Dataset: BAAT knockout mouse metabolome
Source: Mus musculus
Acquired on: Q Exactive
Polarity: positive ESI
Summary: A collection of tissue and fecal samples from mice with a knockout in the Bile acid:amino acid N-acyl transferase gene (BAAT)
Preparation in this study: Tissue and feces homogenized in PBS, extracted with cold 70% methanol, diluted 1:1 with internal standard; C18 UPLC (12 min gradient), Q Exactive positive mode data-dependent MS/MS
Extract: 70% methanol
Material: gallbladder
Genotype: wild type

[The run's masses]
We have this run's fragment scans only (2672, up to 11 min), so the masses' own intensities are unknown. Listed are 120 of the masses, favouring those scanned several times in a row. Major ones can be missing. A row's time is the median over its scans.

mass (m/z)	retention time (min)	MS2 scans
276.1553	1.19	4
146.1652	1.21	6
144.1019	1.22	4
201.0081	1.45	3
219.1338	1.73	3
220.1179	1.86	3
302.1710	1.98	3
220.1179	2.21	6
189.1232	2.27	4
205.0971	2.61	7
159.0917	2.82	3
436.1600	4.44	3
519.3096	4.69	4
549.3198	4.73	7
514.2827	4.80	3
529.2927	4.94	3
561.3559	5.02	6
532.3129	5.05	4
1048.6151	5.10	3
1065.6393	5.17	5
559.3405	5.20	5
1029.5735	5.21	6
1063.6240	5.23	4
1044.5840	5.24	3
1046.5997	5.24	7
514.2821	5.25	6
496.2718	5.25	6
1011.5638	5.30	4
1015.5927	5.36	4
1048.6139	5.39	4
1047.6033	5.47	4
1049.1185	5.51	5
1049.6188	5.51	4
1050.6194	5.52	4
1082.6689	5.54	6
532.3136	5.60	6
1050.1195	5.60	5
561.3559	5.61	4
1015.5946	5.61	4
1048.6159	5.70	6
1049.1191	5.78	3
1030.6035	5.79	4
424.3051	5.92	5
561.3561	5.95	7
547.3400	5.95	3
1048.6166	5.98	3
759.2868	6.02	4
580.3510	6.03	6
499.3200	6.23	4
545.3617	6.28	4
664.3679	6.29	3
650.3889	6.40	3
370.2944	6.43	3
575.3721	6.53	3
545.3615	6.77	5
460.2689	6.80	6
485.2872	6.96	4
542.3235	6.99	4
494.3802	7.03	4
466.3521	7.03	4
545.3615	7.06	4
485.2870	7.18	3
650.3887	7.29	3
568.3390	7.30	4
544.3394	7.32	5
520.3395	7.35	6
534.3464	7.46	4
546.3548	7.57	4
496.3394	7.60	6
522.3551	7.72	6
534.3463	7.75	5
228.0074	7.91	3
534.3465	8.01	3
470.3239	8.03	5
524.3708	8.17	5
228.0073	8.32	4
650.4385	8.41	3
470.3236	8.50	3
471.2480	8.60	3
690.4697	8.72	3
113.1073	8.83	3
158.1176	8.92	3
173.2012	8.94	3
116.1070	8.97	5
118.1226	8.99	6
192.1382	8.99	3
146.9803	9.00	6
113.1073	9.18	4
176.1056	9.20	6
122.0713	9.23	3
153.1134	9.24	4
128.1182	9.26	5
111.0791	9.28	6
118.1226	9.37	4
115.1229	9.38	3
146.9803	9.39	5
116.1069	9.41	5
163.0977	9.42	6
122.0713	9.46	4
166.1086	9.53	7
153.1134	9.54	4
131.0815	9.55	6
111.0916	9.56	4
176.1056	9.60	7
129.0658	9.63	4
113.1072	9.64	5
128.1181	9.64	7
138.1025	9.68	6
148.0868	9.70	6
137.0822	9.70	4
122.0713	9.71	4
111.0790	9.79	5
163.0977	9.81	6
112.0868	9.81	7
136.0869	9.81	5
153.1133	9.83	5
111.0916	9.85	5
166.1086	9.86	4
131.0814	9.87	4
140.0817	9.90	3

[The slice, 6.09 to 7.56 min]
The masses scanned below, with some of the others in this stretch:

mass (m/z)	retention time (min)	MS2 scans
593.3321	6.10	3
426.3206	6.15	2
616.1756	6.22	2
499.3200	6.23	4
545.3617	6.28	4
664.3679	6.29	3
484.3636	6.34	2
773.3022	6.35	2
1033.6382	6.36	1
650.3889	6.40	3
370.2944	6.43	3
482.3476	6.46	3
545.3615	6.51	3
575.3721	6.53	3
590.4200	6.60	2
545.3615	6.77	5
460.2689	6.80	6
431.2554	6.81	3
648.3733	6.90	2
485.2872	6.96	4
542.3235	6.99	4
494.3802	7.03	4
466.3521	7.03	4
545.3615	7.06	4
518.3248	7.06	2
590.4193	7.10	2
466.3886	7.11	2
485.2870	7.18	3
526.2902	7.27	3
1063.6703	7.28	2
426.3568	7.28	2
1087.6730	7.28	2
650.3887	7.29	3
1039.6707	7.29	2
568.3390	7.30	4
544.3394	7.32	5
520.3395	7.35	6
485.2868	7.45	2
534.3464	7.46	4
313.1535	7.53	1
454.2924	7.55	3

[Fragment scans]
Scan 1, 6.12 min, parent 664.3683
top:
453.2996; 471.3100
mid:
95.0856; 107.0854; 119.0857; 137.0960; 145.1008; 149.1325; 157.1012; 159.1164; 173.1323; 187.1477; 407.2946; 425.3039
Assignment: C35H54NO11+; most likely C35H50O11 as [M+NH4]+. No structure assigned. (p = 0.98).
Peaks: 95.0856 = C7H11+; 107.0854 = C8H11+; 119.0857 = C9H11+; 137.0960 = C9H13O+; 145.1008 = C11H13+; 149.1325 = C11H17+; 157.1012 = C12H13+; 159.1164 = C12H15+; 173.1323 = C13H17+; 187.1477 = C14H19+; 407.2946 = C28H39O2+; 425.3039 = C28H41O3+; 453.2996 = C29H41O4+; 471.3100 = C29H43O5+

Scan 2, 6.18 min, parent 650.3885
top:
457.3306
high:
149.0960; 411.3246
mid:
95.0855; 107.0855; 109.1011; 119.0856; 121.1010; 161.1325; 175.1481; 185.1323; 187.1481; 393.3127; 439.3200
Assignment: C35H56NO10+; most likely C35H52O10 as [M+NH4]+. No structure assigned. (p = 0.94).
Peaks: 95.0855 = C7H11+; 107.0855 = C8H11+; 109.1011 = C8H13+; 119.0856 = C9H11+; 121.1010 = C9H13+; 149.0960 = C10H13O+; 161.1325 = C12H17+; 175.1481 = C13H19+; 185.1323 = C14H17+; 187.1481 = C14H19+; 411.3246 = C28H43O2+; 439.3200 = C29H43O3+; 457.3306 = C29H45O4+

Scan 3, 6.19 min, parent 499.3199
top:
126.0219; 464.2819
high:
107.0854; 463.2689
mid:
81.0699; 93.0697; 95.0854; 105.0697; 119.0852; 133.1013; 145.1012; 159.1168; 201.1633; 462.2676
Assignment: Best ion formula, uncertain: C26H47N2O5S+. (p = 0.69). Likely class: Steroids and steroid derivatives.
Peaks: 81.0699 = C6H9+; 93.0697 = C7H9+; 95.0854 = C7H11+; 105.0697 = C8H9+; 107.0854 = C8H11+; 119.0852 = C9H11+; 126.0219 = C2H8NO3S+; 133.1013 = C10H13+; 145.1012 = C11H13+; 159.1168 = C12H15+; 201.1633 = C15H21+; 464.2819 = C26H42NO4S+ loss of H2O + NH3
Chance of each structure for C26H43NO5S [M+NH4]+: CC(CCC(=O)NCCS(=O)(=O)O)C1CCC2C3CC=C4CC(O)CCC4(C)C3CCC12C: 0.08; CC(CCC(=O)NCCS(=O)(=O)O)C1CCC2C3C(O)CC4CC=CCC4(C)C3CCC12C (in silico): 0.03; something else: 0.89

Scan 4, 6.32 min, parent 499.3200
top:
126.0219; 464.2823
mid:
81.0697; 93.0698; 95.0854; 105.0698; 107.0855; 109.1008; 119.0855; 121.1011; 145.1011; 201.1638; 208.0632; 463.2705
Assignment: Best ion formula, uncertain: C26H47N2O5S+. (p = 0.65).
Peaks: 81.0697 = C6H9+; 93.0698 = C7H9+; 95.0854 = C7H11+; 105.0698 = C8H9+; 107.0855 = C8H11+; 109.1008 = C8H13+; 119.0855 = C9H11+; 121.1011 = C9H13+; 126.0219 = C2H8NO3S+; 145.1011 = C11H13+; 201.1638 = C15H21+; 208.0632 = C7H14NO4S+; 464.2823 = C26H42NO4S+ loss of H2O + NH3
Chance of each structure: CC(CCC(=O)NCCS(=O)(=O)O)C1CCC2C3CC=C4CC(O)CCC4(C)C3CCC12C as [M+NH4]+: 0.09; CC(CCC(=O)NCCS(=O)(=O)O)C1CCC2C3C(O)CC4CC=CCC4(C)C3CCC12C as [M+NH4]+ (in silico): 0.03; CC(CCC(=O)NCCS(=O)(=O)O)C1CCC2C3C(O)CC4CC(N)CCC4(C)C3CCC12C as [M+H]+: 0.03; something else: 0.85

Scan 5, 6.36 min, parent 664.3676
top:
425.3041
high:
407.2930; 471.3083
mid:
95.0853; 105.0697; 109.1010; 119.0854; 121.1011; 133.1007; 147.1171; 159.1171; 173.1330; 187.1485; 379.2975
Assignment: C35H54NO11+; most likely C35H50O11 as [M+NH4]+. No structure assigned. (p = 0.96).
Peaks: 95.0853 = C7H11+; 105.0697 = C8H9+; 109.1010 = C8H13+; 119.0854 = C9H11+; 121.1011 = C9H13+; 133.1007 = C10H13+; 147.1171 = C11H15+; 159.1171 = C12H15+; 173.1330 = C13H17+; 187.1485 = C14H19+; 407.2930 = C28H39O2+; 425.3041 = C28H41O3+; 471.3083 = C29H43O5+

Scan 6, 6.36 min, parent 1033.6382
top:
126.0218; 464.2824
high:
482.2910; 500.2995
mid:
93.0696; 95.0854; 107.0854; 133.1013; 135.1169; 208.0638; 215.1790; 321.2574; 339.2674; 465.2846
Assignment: Small ions: 135.1169 C10H15+, 133.1013 C10H13+, 107.0854 C8H11+, 95.0854 C7H11+, 93.0696 C7H9+.

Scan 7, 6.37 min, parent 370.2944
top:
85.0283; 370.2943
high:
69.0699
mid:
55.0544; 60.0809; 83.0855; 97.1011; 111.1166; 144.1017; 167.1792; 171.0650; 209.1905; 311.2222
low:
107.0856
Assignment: Level 3: CAR 14:1 | C21H39NO4 | [M+H]+.
Peaks: 55.0544 = C4H7+; 60.0809 = C3H10N+; 69.0699 = C5H9+; 83.0855 = C6H11+; 85.0283 = C4H5O2+; 97.1011 = C7H13+; 107.0856 = C8H11+; 111.1166 = C8H15+; 144.1017 = C7H14NO2+; 167.1792 = C12H23+; 171.0650 = C8H11O4+; 209.1905 = C14H25O+; 311.2222 = C18H31O4+ loss of C3H9N; 370.2943 = C21H40NO4+ precursor

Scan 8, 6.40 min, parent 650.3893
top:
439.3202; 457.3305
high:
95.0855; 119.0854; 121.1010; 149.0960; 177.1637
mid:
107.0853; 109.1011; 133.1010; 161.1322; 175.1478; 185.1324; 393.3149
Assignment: C35H56NO10+; most likely C35H52O10 as [M+NH4]+. No structure assigned. (p = 0.94).
Peaks: 95.0855 = C7H11+; 107.0853 = C8H11+; 109.1011 = C8H13+; 119.0854 = C9H11+; 121.1010 = C9H13+; 133.1010 = C10H13+; 149.0960 = C10H13O+; 161.1322 = C12H17+; 175.1478 = C13H19+; 177.1637 = C13H21+; 185.1324 = C14H17+; 393.3149 = C28H41O+; 439.3202 = C29H43O3+; 457.3305 = C29H45O4+

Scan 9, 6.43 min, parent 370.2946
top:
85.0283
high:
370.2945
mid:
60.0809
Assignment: acylcarnitine; CAR 14:1; C21H39NO4; [M+H]+.
Peaks: 60.0809 = C3H10N+; 85.0283 = C4H5O2+; 370.2945 = C21H40NO4+ precursor

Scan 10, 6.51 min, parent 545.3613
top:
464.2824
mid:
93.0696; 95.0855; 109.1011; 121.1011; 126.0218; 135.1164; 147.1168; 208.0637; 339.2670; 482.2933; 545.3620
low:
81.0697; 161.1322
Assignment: The ion is C28H53N2O6S+. (p = 0.93). Likely class: Steroids and steroid derivatives.
Peaks: 81.0697 = C6H9+; 93.0696 = C7H9+; 95.0855 = C7H11+; 109.1011 = C8H13+; 121.1011 = C9H13+; 126.0218 = C2H8NO3S+; 135.1164 = C10H15+; 147.1168 = C11H15+; 161.1322 = C12H17+; 208.0637 = C7H14NO4S+; 464.2824 = C26H42NO4S+; 482.2933 = C26H44NO5S+; 545.3620 = C28H53N2O6S+ precursor

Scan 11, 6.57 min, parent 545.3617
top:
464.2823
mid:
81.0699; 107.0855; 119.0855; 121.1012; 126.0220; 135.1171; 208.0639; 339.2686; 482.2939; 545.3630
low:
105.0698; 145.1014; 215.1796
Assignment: The ion is C28H53N2O6S+. (p = 0.93).
Peaks: 81.0699 = C6H9+; 105.0698 = C8H9+; 107.0855 = C8H11+; 119.0855 = C9H11+; 121.1012 = C9H13+; 126.0220 = C2H8NO3S+; 135.1171 = C10H15+; 145.1014 = C11H13+; 208.0639 = C7H14NO4S+; 215.1796 = C16H23+; 464.2823 = C26H42NO4S+; 482.2939 = C26H44NO5S+; 545.3630 = C28H53N2O6S+ precursor

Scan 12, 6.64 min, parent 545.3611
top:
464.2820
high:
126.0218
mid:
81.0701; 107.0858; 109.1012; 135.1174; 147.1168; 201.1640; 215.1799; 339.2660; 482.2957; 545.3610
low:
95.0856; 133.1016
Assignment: The ion is C28H53N2O6S+. (p = 0.93).
Peaks: 81.0701 = C6H9+; 95.0856 = C7H11+; 107.0858 = C8H11+; 109.1012 = C8H13+; 126.0218 = C2H8NO3S+; 133.1016 = C10H13+; 135.1174 = C10H15+; 147.1168 = C11H15+; 201.1640 = C15H21+; 215.1799 = C16H23+; 464.2820 = C26H42NO4S+; 545.3610 = C28H53N2O6S+ precursor

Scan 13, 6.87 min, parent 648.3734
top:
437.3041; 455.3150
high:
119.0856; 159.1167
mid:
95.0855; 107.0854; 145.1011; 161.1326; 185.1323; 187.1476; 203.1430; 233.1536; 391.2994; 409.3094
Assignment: C35H54NO10+; most likely C35H50O10 as [M+NH4]+. No structure assigned. (p = 0.94).
Peaks: 95.0855 = C7H11+; 107.0854 = C8H11+; 119.0856 = C9H11+; 145.1011 = C11H13+; 159.1167 = C12H15+; 161.1326 = C12H17+; 185.1323 = C14H17+; 187.1476 = C14H19+; 203.1430 = C14H19O+; 233.1536 = C15H21O2+; 391.2994 = C28H39O+; 409.3094 = C28H41O2+; 437.3041 = C29H41O3+; 455.3150 = C29H43O4+

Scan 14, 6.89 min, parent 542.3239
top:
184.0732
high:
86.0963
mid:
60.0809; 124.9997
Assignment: [M+H]+ of LPC 20:5, C28H48NO7P (rule-based lipid annotation).
Peaks: 60.0809 = C3H10N+; 86.0963 = C5H12N+; 124.9997 = C2H6O4P+; 184.0732 = C5H15NO4P+

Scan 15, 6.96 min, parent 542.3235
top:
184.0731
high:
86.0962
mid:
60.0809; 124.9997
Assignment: Level 3: LPC 20:5 | C28H48NO7P | [M+H]+. Double-bond position and branching are not determined.
Peaks: 60.0809 = C3H10N+; 86.0962 = C5H12N+; 124.9997 = C2H6O4P+; 184.0731 = C5H15NO4P+

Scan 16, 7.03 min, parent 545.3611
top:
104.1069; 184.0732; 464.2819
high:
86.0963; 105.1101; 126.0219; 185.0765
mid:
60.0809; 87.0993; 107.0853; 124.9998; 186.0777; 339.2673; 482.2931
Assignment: Small ions: 107.0853 C8H11+, 104.1069 C5H14NO+, 86.0963 C5H12N+, 60.0809 C3H10N+.

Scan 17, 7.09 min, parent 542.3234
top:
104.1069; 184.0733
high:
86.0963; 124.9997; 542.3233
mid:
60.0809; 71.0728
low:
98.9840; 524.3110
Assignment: Fragments are those of a lysophosphatidylcholine. Mass fits LPC 20:5, C28H48NO7P, as [M+H]+.
Peaks: 60.0809 = C3H10N+; 86.0963 = C5H12N+; 98.9840 = H4O4P+; 104.1069 = C5H14NO+; 124.9997 = C2H6O4P+; 184.0733 = C5H15NO4P+; 524.3110 = C28H47NO6P+ loss of H2O; 542.3233 = C28H49NO7P+ precursor

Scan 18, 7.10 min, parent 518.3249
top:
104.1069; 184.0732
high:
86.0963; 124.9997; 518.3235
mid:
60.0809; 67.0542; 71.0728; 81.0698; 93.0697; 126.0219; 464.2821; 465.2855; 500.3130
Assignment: LPC 18:3, C26H48NO7P, [M+H]+; lysophosphatidylcholine by its class-specific fragments.
Peaks: 60.0809 = C3H10N+; 67.0542 = C5H7+; 81.0698 = C6H9+; 86.0963 = C5H12N+; 93.0697 = C7H9+; 104.1069 = C5H14NO+; 124.9997 = C2H6O4P+; 184.0732 = C5H15NO4P+; 500.3130 = C26H47NO6P+ loss of H2O; 518.3235 = C26H49NO7P+ precursor

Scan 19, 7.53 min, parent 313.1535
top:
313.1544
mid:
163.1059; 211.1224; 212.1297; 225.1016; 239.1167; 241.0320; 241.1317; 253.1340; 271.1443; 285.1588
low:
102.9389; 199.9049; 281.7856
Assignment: Tentative formulas, best first: C18H21N2O3+, score 0.30; C14H27NaO4P+, score 0.09. Mass differences fit CO to 285.1588.

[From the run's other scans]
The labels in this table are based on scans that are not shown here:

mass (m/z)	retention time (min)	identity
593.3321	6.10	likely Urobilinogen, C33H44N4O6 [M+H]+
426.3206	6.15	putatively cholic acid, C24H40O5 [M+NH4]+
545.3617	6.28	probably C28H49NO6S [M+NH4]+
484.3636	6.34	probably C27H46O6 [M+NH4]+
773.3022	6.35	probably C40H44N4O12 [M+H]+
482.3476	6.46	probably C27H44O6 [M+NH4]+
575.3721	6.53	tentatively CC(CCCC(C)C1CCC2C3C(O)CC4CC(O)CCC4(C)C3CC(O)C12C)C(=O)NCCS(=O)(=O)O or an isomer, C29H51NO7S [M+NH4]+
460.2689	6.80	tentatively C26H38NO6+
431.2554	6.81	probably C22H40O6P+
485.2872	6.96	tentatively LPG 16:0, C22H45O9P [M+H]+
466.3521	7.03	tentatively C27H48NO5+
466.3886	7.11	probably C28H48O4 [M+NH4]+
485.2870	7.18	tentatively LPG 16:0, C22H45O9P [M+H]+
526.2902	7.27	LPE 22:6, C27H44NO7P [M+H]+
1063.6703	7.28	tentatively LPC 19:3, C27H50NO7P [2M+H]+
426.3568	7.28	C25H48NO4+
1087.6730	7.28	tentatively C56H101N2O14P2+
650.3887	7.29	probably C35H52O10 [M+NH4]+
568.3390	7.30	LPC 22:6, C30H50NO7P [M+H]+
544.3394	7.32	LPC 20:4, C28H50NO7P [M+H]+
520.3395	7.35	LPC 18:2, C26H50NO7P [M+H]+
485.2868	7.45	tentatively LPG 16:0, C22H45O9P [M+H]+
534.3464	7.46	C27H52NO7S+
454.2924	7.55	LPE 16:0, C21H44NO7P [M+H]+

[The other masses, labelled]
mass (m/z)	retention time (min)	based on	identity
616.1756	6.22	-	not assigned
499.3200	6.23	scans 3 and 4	tentatively C26H47N2O5S+
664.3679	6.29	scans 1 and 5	probably C35H50O11 [M+NH4]+
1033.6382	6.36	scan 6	not assigned
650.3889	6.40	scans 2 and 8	probably C35H52O10 [M+NH4]+
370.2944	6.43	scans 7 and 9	CAR 14:1, C21H39NO4 [M+H]+
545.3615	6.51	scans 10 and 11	C28H53N2O6S+
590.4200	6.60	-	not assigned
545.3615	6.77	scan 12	C28H53N2O6S+
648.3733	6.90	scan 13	probably C35H50O10 [M+NH4]+
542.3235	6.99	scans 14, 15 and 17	LPC 20:5, C28H48NO7P [M+H]+
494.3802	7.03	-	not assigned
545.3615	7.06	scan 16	not assigned
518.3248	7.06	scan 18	LPC 18:3, C26H48NO7P [M+H]+
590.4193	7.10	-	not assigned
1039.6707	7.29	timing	probably [2M+H]+ of the molecule that gives 520.3395 (LPC 18:2)
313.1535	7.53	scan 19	not assigned

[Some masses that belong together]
- At 7.35 min, 2 masses probably come from one molecule, LPC 18:2 (C26H50NO7P): 520.3395 [M+H]+ and 1039.6707 [2M+H]+.